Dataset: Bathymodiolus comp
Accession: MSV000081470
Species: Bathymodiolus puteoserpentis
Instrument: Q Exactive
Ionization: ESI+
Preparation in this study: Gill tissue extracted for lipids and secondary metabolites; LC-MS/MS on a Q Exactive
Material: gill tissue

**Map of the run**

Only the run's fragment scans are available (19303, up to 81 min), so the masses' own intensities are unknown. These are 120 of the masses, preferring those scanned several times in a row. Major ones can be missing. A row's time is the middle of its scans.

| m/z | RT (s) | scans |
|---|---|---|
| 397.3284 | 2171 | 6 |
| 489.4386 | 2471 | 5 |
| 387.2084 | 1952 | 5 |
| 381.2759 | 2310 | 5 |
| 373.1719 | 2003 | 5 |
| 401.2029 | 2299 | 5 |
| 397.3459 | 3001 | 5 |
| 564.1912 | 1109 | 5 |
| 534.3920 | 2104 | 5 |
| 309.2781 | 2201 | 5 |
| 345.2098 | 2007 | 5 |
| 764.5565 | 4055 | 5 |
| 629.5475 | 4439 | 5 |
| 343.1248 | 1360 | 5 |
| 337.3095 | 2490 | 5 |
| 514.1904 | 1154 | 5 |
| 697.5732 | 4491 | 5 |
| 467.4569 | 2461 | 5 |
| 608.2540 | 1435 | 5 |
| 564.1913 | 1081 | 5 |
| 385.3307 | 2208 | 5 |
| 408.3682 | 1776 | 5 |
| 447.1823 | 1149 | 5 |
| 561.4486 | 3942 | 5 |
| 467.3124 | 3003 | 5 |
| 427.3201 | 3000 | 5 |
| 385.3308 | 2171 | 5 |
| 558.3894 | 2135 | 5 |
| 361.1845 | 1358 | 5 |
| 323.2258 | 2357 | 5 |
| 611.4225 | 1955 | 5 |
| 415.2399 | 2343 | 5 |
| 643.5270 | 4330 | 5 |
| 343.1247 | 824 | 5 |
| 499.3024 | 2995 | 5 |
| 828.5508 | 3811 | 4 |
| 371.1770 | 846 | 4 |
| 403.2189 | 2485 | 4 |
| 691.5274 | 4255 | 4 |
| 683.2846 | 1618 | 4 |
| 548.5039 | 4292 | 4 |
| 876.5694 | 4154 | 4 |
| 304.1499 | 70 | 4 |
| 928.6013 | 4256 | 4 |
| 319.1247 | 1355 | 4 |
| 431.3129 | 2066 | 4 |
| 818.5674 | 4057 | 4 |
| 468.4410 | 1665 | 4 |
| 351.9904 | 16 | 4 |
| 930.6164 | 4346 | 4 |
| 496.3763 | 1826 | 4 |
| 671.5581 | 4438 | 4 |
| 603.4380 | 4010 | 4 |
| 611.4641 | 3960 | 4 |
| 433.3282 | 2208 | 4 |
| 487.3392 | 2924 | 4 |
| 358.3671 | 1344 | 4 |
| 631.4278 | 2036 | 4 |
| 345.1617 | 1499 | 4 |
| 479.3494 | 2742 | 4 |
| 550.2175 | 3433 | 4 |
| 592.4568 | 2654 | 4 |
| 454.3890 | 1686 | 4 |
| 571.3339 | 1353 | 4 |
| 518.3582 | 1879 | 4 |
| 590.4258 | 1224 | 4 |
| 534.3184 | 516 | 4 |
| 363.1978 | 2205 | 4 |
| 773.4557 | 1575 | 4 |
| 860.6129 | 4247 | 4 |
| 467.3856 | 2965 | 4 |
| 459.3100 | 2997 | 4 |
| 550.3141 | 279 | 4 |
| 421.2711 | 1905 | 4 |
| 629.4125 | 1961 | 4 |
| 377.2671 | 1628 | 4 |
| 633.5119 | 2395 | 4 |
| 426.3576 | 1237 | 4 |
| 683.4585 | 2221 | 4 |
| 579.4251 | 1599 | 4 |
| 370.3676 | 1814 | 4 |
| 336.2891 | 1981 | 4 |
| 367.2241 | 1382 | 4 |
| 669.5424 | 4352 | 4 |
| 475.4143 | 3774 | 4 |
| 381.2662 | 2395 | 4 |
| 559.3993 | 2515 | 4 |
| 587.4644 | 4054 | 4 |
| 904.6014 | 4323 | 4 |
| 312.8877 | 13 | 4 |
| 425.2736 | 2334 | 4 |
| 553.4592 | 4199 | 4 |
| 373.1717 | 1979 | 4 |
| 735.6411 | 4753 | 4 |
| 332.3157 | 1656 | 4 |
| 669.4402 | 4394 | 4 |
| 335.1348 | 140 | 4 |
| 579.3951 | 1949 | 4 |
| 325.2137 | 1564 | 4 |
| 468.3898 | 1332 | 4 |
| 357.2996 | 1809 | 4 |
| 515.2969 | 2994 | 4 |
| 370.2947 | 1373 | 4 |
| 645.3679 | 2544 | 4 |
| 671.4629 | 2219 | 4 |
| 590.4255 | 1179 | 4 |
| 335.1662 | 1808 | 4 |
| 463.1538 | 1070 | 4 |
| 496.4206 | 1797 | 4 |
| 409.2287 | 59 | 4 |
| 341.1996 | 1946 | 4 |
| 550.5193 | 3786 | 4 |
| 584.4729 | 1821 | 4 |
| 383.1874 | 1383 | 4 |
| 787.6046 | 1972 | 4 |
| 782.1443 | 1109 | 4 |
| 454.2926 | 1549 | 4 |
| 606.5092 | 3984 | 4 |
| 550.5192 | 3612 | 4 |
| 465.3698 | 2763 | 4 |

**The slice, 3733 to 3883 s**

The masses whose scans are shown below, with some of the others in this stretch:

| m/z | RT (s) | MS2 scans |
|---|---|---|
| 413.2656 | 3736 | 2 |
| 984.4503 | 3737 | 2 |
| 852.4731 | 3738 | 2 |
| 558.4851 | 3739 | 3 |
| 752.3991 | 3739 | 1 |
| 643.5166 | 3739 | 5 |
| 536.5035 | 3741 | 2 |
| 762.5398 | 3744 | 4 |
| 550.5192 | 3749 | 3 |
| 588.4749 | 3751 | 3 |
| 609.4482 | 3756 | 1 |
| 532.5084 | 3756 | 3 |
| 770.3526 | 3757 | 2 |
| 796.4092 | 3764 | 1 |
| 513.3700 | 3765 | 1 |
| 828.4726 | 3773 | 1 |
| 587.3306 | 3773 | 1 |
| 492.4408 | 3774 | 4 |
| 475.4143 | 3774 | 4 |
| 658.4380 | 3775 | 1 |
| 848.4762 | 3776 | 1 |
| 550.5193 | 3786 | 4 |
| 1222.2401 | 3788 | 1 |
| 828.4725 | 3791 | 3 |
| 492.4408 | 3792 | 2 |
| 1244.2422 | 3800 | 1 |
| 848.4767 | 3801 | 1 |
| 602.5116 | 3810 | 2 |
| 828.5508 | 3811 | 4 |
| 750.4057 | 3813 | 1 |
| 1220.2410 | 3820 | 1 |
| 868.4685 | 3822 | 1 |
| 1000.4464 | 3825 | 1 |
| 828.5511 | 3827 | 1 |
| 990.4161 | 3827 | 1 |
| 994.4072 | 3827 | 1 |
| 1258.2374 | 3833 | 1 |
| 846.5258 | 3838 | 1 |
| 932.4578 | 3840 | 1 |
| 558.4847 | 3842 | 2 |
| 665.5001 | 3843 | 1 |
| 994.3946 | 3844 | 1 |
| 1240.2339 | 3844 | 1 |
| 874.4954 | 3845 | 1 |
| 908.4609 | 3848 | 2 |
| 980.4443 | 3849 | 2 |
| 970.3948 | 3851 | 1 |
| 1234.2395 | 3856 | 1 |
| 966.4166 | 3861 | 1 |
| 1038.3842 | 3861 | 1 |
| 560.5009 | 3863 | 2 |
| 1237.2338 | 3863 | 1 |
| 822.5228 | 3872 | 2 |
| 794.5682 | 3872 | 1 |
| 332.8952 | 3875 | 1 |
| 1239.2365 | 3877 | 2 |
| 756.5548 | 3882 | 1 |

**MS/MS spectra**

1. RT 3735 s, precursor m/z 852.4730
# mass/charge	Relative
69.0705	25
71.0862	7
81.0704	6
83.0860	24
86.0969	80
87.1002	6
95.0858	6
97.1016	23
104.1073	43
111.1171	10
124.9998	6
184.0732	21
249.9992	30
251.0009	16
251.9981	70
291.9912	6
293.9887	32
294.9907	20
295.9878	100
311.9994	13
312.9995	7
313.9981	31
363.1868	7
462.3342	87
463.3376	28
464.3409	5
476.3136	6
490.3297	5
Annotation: By mass alone: 111.1171 C8H15+, 104.1073 C5H14NO+, 97.1016 C7H13+, 95.0858 C7H11+, 86.0969 C5H12N+, 83.0860 C6H11+, 81.0704 C6H9+, 71.0862 C5H11+, 69.0705 C5H9+. Often a marker: 104.1073 (choline); isomers are possible.

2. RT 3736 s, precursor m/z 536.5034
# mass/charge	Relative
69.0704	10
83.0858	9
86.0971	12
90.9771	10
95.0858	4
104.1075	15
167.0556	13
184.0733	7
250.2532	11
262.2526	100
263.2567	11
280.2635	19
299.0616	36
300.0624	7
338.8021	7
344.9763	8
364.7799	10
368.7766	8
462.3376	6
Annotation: Ion formula C34H66NO3+; adduct and structure open.

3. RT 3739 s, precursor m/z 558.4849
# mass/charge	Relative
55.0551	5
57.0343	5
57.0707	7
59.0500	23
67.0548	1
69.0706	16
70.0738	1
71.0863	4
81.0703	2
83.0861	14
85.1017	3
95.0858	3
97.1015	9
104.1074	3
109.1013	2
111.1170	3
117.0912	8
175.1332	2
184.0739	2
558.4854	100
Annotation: Likely the lipid Cer 34:2;O2 (C34H65NO3, [M+Na]+). Another ion of the same compound would help confirm this. (p = 0.86).
Annotated peaks: 558.4854 C34H65NNaO3+ precursor; 175.1332 C9H19O3+; 117.0912 C6H13O2+; 111.1170 C8H15+; 109.1013 C8H13+; 104.1074 C5H14NO+; 97.1015 C7H13+; 95.0858 C7H11+; 85.1017 C6H13+; 83.0861 C6H11+; 81.0703 C6H9+; 71.0863 C5H11+; 69.0706 C5H9+; 67.0548 C5H7+; 59.0500 C3H7O+; 57.0707 C4H9+; 57.0343 C3H5O+; 55.0551 C4H7+

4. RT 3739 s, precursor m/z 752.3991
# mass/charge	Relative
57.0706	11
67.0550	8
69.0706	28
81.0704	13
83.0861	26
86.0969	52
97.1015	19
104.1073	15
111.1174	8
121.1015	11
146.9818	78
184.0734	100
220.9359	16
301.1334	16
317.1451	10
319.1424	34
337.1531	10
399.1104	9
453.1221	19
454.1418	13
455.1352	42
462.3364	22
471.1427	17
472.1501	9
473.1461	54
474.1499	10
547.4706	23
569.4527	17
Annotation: By mass alone: 121.1015 C9H13+, 111.1174 C8H15+, 104.1073 C5H14NO+, 97.1015 C7H13+, 86.0969 C5H12N+, 83.0861 C6H11+, 81.0704 C6H9+, 69.0706 C5H9+, 67.0550 C5H7+, 57.0706 C4H9+.

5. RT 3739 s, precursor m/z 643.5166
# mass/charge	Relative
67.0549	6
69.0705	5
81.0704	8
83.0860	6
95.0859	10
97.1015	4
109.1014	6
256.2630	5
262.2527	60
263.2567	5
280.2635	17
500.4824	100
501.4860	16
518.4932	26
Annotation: Tentatively CCCCCCCCCC=CCCC=CC(O)C(COP(=O)(O)CCN)NC(=O)CCCCCCCCCCCCCCC or a related isomer (C36H71N2O5P, [M+H]+). (p = 0.52). Class: Sphingolipids.
Annotated peaks: 518.4932 C34H64NO2+ (C2H8NO3P lost); 500.4824 C34H62NO+; 280.2635 C18H34NO+; 262.2527 C18H32N+; 109.1014 C8H13+; 97.1015 C7H13+; 95.0859 C7H11+; 83.0860 C6H11+; 81.0704 C6H9+; 69.0705 C5H9+; 67.0549 C5H7+
Chance of each structure for C36H71N2O5P [M+H]+: CCCCCCCCCC=CCCC=CC(O)C(COP(=O)(O)CCN)NC(=O)CCCCCCCCCCCCCCC, p=28%; something else, p=72%

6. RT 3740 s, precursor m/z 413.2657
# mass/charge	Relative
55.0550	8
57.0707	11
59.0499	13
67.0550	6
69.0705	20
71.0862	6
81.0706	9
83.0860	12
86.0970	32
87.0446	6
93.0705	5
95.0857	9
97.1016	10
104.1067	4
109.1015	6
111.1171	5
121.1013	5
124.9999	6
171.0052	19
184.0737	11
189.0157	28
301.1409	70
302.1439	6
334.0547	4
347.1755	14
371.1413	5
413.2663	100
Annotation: By mass alone: 121.1013 C9H13+, 111.1171 C8H15+, 109.1015 C8H13+, 104.1067 C5H14NO+, 97.1016 C7H13+, 95.0857 C7H11+, 93.0705 C7H9+, 87.0446 C4H7O2+, 86.0970 C5H12N+, 83.0860 C6H11+, 81.0706 C6H9+, 71.0862 C5H11+, 69.0705 C5H9+, 67.0550 C5H7+.

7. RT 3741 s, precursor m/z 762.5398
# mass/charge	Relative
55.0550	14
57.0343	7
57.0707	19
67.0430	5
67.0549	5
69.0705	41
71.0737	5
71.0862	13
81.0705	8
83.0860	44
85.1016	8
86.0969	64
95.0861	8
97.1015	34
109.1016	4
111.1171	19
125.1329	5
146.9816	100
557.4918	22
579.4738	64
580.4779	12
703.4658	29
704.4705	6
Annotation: Ion C42H78NNaO7P+, likely [M+Na]+ of C42H78NO7P; structure open. (p = 0.85). Class: Glycerophospholipids.
Annotated peaks: 557.4918 C35H66NaO3+; 146.9816 C2H5NaO4P+; 125.1329 C9H17+; 111.1171 C8H15+; 109.1016 C8H13+; 97.1015 C7H13+; 95.0861 C7H11+; 86.0969 C5H12N+; 85.1016 C6H13+; 83.0860 C6H11+; 81.0705 C6H9+; 71.0862 C5H11+; 69.0705 C5H9+; 67.0549 C5H7+; 57.0707 C4H9+; 57.0343 C3H5O+; 55.0550 C4H7+

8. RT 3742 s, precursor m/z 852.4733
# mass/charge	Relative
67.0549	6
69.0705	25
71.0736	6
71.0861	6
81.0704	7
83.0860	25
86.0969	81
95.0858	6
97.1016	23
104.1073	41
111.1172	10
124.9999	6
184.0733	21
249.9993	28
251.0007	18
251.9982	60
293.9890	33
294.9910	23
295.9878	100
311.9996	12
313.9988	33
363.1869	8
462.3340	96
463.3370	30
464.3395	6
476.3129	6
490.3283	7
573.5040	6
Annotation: By mass alone: 111.1172 C8H15+, 104.1073 C5H14NO+, 97.1016 C7H13+, 95.0858 C7H11+, 86.0969 C5H12N+, 83.0860 C6H11+, 81.0704 C6H9+, 71.0861 C5H11+, 69.0705 C5H9+, 67.0549 C5H7+. Often a marker: 104.1073 (choline); isomers are possible.

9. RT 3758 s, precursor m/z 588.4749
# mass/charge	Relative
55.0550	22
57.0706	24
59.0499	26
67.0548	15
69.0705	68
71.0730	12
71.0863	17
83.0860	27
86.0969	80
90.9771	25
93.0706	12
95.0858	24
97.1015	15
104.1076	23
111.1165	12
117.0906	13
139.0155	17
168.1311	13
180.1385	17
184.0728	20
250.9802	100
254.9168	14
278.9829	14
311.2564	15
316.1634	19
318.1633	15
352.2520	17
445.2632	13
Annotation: Ion formula C35H67KNO3+; adduct and structure open. (p = 0.96). Class: Fatty Acyls. Another ion of the same compound would help confirm this.
Annotated peaks: 180.1385 C11H18NO+; 139.0155 C5H8KO2+; 117.0906 C6H13O2+; 111.1165 C8H15+; 104.1076 C5H14NO+; 97.1015 C7H13+; 95.0858 C7H11+; 93.0706 C7H9+; 86.0969 C5H12N+; 83.0860 C6H11+; 71.0863 C5H11+; 69.0705 C5H9+; 67.0548 C5H7+; 59.0499 C3H7O+; 57.0706 C4H9+; 55.0550 C4H7+

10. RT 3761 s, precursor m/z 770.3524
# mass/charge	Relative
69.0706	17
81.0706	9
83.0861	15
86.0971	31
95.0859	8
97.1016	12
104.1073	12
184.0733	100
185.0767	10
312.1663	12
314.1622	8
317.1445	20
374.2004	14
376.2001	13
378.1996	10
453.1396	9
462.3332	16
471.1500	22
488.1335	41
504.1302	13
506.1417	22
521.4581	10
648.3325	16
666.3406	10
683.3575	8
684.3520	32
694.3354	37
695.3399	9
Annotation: By mass alone: 104.1073 C5H14NO+, 97.1016 C7H13+, 95.0859 C7H11+, 86.0971 C5H12N+, 83.0861 C6H11+, 81.0706 C6H9+, 69.0706 C5H9+.

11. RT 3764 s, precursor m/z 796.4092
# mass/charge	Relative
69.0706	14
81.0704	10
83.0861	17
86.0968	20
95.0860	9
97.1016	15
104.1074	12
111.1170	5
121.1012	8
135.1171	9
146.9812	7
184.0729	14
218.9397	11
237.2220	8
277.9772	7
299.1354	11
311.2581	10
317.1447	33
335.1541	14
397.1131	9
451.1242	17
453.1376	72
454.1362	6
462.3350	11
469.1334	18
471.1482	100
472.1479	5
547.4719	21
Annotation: By mass alone: 135.1171 C10H15+, 121.1012 C9H13+, 104.1074 C5H14NO+, 97.1016 C7H13+, 95.0860 C7H11+, 86.0968 C5H12N+, 83.0861 C6H11+, 81.0704 C6H9+, 69.0706 C5H9+.

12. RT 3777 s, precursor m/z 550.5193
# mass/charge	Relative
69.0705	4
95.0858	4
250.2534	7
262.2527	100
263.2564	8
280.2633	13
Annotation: Ion formula C35H68NO3+; adduct and structure open.

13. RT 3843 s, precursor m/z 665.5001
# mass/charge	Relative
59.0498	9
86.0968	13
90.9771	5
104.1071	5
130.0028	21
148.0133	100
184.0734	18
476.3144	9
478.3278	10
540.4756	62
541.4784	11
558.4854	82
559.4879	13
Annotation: Ion C36H71N2NaO5P+, likely [M+Na]+ of C36H71N2O5P; structure open. Another ion of the same compound would help confirm this. (p = 0.81).
Annotated peaks: 540.4756 C34H63NNaO2+ (C2H8NO3P lost); 148.0133 C2H8NNaO3P+; 104.1071 C5H14NO+; 86.0968 C5H12N+; 59.0498 C3H7O+

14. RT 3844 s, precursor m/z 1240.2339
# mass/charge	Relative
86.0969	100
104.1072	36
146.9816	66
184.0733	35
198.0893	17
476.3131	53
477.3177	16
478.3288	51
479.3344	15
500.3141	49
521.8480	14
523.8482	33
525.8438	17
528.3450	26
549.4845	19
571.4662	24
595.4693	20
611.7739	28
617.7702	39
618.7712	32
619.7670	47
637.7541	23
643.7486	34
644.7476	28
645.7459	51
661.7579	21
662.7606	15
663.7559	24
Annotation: By mass alone: 104.1072 C5H14NO+, 86.0969 C5H12N+. Often a marker: 104.1072 (choline); isomers are possible.

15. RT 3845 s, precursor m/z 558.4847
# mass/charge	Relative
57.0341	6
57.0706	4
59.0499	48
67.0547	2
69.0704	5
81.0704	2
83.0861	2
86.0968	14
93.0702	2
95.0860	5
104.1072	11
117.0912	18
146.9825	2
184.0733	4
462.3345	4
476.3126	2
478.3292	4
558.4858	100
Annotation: By mass alone: 117.0912 C6H13O2+, 104.1072 C5H14NO+, 95.0860 C7H11+, 86.0968 C5H12N+, 81.0704 C6H9+, 69.0704 C5H9+, 57.0706 C4H9+, 57.0341 C3H5O+. Often a marker: 104.1072 (choline); isomers are possible.

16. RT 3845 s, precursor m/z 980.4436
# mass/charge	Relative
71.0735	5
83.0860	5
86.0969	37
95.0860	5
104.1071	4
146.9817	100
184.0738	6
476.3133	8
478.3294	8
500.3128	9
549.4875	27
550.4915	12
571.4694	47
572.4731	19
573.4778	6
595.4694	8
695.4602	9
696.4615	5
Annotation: By mass alone: 86.0969 C5H12N+, 83.0860 C6H11+.

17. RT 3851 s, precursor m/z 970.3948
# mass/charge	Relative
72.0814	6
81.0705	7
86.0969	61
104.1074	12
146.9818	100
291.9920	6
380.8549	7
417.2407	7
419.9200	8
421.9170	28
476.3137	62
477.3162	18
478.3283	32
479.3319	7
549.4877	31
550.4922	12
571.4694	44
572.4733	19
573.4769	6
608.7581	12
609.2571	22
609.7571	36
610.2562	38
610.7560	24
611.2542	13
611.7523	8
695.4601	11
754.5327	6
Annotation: By mass alone: 104.1074 C5H14NO+, 86.0969 C5H12N+, 81.0705 C6H9+, 72.0814 C4H10N+.

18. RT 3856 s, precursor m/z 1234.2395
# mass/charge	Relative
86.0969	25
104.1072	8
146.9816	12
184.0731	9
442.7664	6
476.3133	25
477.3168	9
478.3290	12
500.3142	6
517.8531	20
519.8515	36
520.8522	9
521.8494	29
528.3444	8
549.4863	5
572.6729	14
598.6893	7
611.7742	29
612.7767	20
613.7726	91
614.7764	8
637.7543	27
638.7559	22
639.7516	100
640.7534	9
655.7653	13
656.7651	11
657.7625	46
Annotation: By mass alone: 104.1072 C5H14NO+, 86.0969 C5H12N+.

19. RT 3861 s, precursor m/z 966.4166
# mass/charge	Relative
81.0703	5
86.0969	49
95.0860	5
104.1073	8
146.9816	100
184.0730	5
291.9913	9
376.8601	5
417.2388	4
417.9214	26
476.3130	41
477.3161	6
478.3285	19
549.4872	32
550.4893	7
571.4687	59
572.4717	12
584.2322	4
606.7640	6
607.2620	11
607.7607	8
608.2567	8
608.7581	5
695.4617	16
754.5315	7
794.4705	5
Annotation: By mass alone: 104.1073 C5H14NO+, 86.0969 C5H12N+.

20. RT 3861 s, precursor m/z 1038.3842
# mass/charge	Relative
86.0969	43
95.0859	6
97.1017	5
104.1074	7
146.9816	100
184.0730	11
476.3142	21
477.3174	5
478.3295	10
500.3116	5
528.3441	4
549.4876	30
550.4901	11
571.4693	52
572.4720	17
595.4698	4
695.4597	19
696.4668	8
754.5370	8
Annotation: By mass alone: 104.1074 C5H14NO+, 95.0859 C7H11+, 86.0969 C5H12N+.

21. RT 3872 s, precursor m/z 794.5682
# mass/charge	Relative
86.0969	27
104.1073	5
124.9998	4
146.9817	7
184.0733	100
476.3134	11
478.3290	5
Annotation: Best ion formula, uncertain: C45H81NO8P+.
Annotated peaks: 478.3290 C24H49NO6P+; 476.3134 C24H47NO6P+; 184.0733 C5H15NO4P+; 124.9998 C2H6O4P+; 104.1073 C5H14NO+; 86.0969 C5H12N+

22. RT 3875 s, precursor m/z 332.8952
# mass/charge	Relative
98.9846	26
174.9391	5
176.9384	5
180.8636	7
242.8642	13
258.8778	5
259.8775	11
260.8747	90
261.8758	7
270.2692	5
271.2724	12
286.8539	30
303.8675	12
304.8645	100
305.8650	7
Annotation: Likely inorganic or metal-containing ion. (p = 0.80)

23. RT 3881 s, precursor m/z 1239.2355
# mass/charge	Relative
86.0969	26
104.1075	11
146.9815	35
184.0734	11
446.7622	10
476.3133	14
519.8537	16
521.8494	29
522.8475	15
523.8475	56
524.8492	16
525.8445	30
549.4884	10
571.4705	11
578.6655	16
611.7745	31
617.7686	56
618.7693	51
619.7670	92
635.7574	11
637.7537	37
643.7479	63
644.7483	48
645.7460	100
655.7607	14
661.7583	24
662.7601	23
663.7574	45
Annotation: By mass alone: 104.1075 C5H14NO+, 86.0969 C5H12N+.

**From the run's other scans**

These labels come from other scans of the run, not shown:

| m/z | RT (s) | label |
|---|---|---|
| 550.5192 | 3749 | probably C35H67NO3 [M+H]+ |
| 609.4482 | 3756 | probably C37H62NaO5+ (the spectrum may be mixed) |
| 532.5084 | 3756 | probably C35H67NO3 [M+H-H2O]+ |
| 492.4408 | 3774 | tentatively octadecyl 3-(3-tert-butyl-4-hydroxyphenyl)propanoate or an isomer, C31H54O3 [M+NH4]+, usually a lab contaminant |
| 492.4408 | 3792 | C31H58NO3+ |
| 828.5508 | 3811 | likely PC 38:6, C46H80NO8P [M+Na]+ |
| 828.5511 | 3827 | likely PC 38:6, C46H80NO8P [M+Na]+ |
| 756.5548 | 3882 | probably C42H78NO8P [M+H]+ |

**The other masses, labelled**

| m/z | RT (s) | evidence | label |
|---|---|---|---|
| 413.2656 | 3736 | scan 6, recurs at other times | unassigned (perhaps background, or a peak's tail) |
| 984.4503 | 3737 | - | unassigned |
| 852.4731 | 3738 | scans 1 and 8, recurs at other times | unassigned (perhaps background, or a peak's tail) |
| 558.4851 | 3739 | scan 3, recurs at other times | likely Cer 34:2;O2, C34H65NO3 [M+Na]+ (perhaps background, or a peak's tail) |
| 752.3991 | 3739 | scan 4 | unassigned |
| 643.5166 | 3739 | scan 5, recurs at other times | tentatively CCCCCCCCCC=CCCC=CC(O)C(COP(=O)(O)CCN)NC(=O)CCCCCCCCCCCCCCC or an isomer, C36H71N2O5P [M+H]+ (perhaps background, or a peak's tail) |
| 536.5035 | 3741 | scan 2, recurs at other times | probably C34H66NO3+ (perhaps background, or a peak's tail) |
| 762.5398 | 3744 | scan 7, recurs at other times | probably C42H78NO7P [M+Na]+ (perhaps background, or a peak's tail) |
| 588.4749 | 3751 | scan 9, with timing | probably [M+K]+ of the molecule that gives 550.5192 (C35H67NO3) |
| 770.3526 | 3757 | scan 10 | unassigned |
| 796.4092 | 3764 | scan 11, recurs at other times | unassigned (perhaps background, or a peak's tail) |
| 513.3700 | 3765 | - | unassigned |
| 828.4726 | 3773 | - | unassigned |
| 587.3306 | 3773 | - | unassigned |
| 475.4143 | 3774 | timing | probably [M+H]+ of the molecule that gives 492.4408 (C31H54O3), usually a lab contaminant |
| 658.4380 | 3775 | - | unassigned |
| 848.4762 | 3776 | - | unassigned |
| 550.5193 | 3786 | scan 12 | probably C35H68NO3+ |
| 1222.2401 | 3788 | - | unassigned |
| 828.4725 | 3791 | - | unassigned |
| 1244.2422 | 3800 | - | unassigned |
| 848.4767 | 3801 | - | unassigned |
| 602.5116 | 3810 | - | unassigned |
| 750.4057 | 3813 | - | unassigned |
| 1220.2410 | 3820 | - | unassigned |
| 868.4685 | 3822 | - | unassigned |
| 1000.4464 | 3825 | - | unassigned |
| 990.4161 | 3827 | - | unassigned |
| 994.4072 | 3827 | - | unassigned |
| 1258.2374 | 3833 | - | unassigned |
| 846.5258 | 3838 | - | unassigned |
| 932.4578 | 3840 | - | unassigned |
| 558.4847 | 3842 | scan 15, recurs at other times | unassigned (perhaps background, or a peak's tail) |
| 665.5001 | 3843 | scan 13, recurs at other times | probably C36H71N2O5P [M+Na]+ (perhaps background, or a peak's tail) |
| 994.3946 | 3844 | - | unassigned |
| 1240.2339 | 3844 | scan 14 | unassigned |
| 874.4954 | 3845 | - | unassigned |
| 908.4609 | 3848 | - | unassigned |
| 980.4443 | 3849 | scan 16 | unassigned |
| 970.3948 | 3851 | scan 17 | unassigned |
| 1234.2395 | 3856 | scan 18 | unassigned |
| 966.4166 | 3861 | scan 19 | unassigned |
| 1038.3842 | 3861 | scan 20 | unassigned |
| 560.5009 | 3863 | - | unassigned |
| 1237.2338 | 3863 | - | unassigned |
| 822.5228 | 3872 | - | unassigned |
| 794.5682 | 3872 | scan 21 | tentatively C45H81NO8P+ |
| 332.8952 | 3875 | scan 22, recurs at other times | probably an inorganic or metal-containing ion (perhaps background, or a peak's tail) |
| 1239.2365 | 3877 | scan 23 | unassigned |

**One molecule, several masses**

- At 3749 s, 2 masses probably come from one molecule, C35H67NO3: 550.5192 [M+H]+ and 588.4749 [M+K]+.
- At 3774 s, 2 masses probably come from one molecule, tentatively octadecyl 3-(3-tert-butyl-4-hydroxyphenyl)propanoate or an isomer (C31H54O3), usually a lab contaminant: 492.4408 [M+NH4]+ and 475.4143 [M+H]+.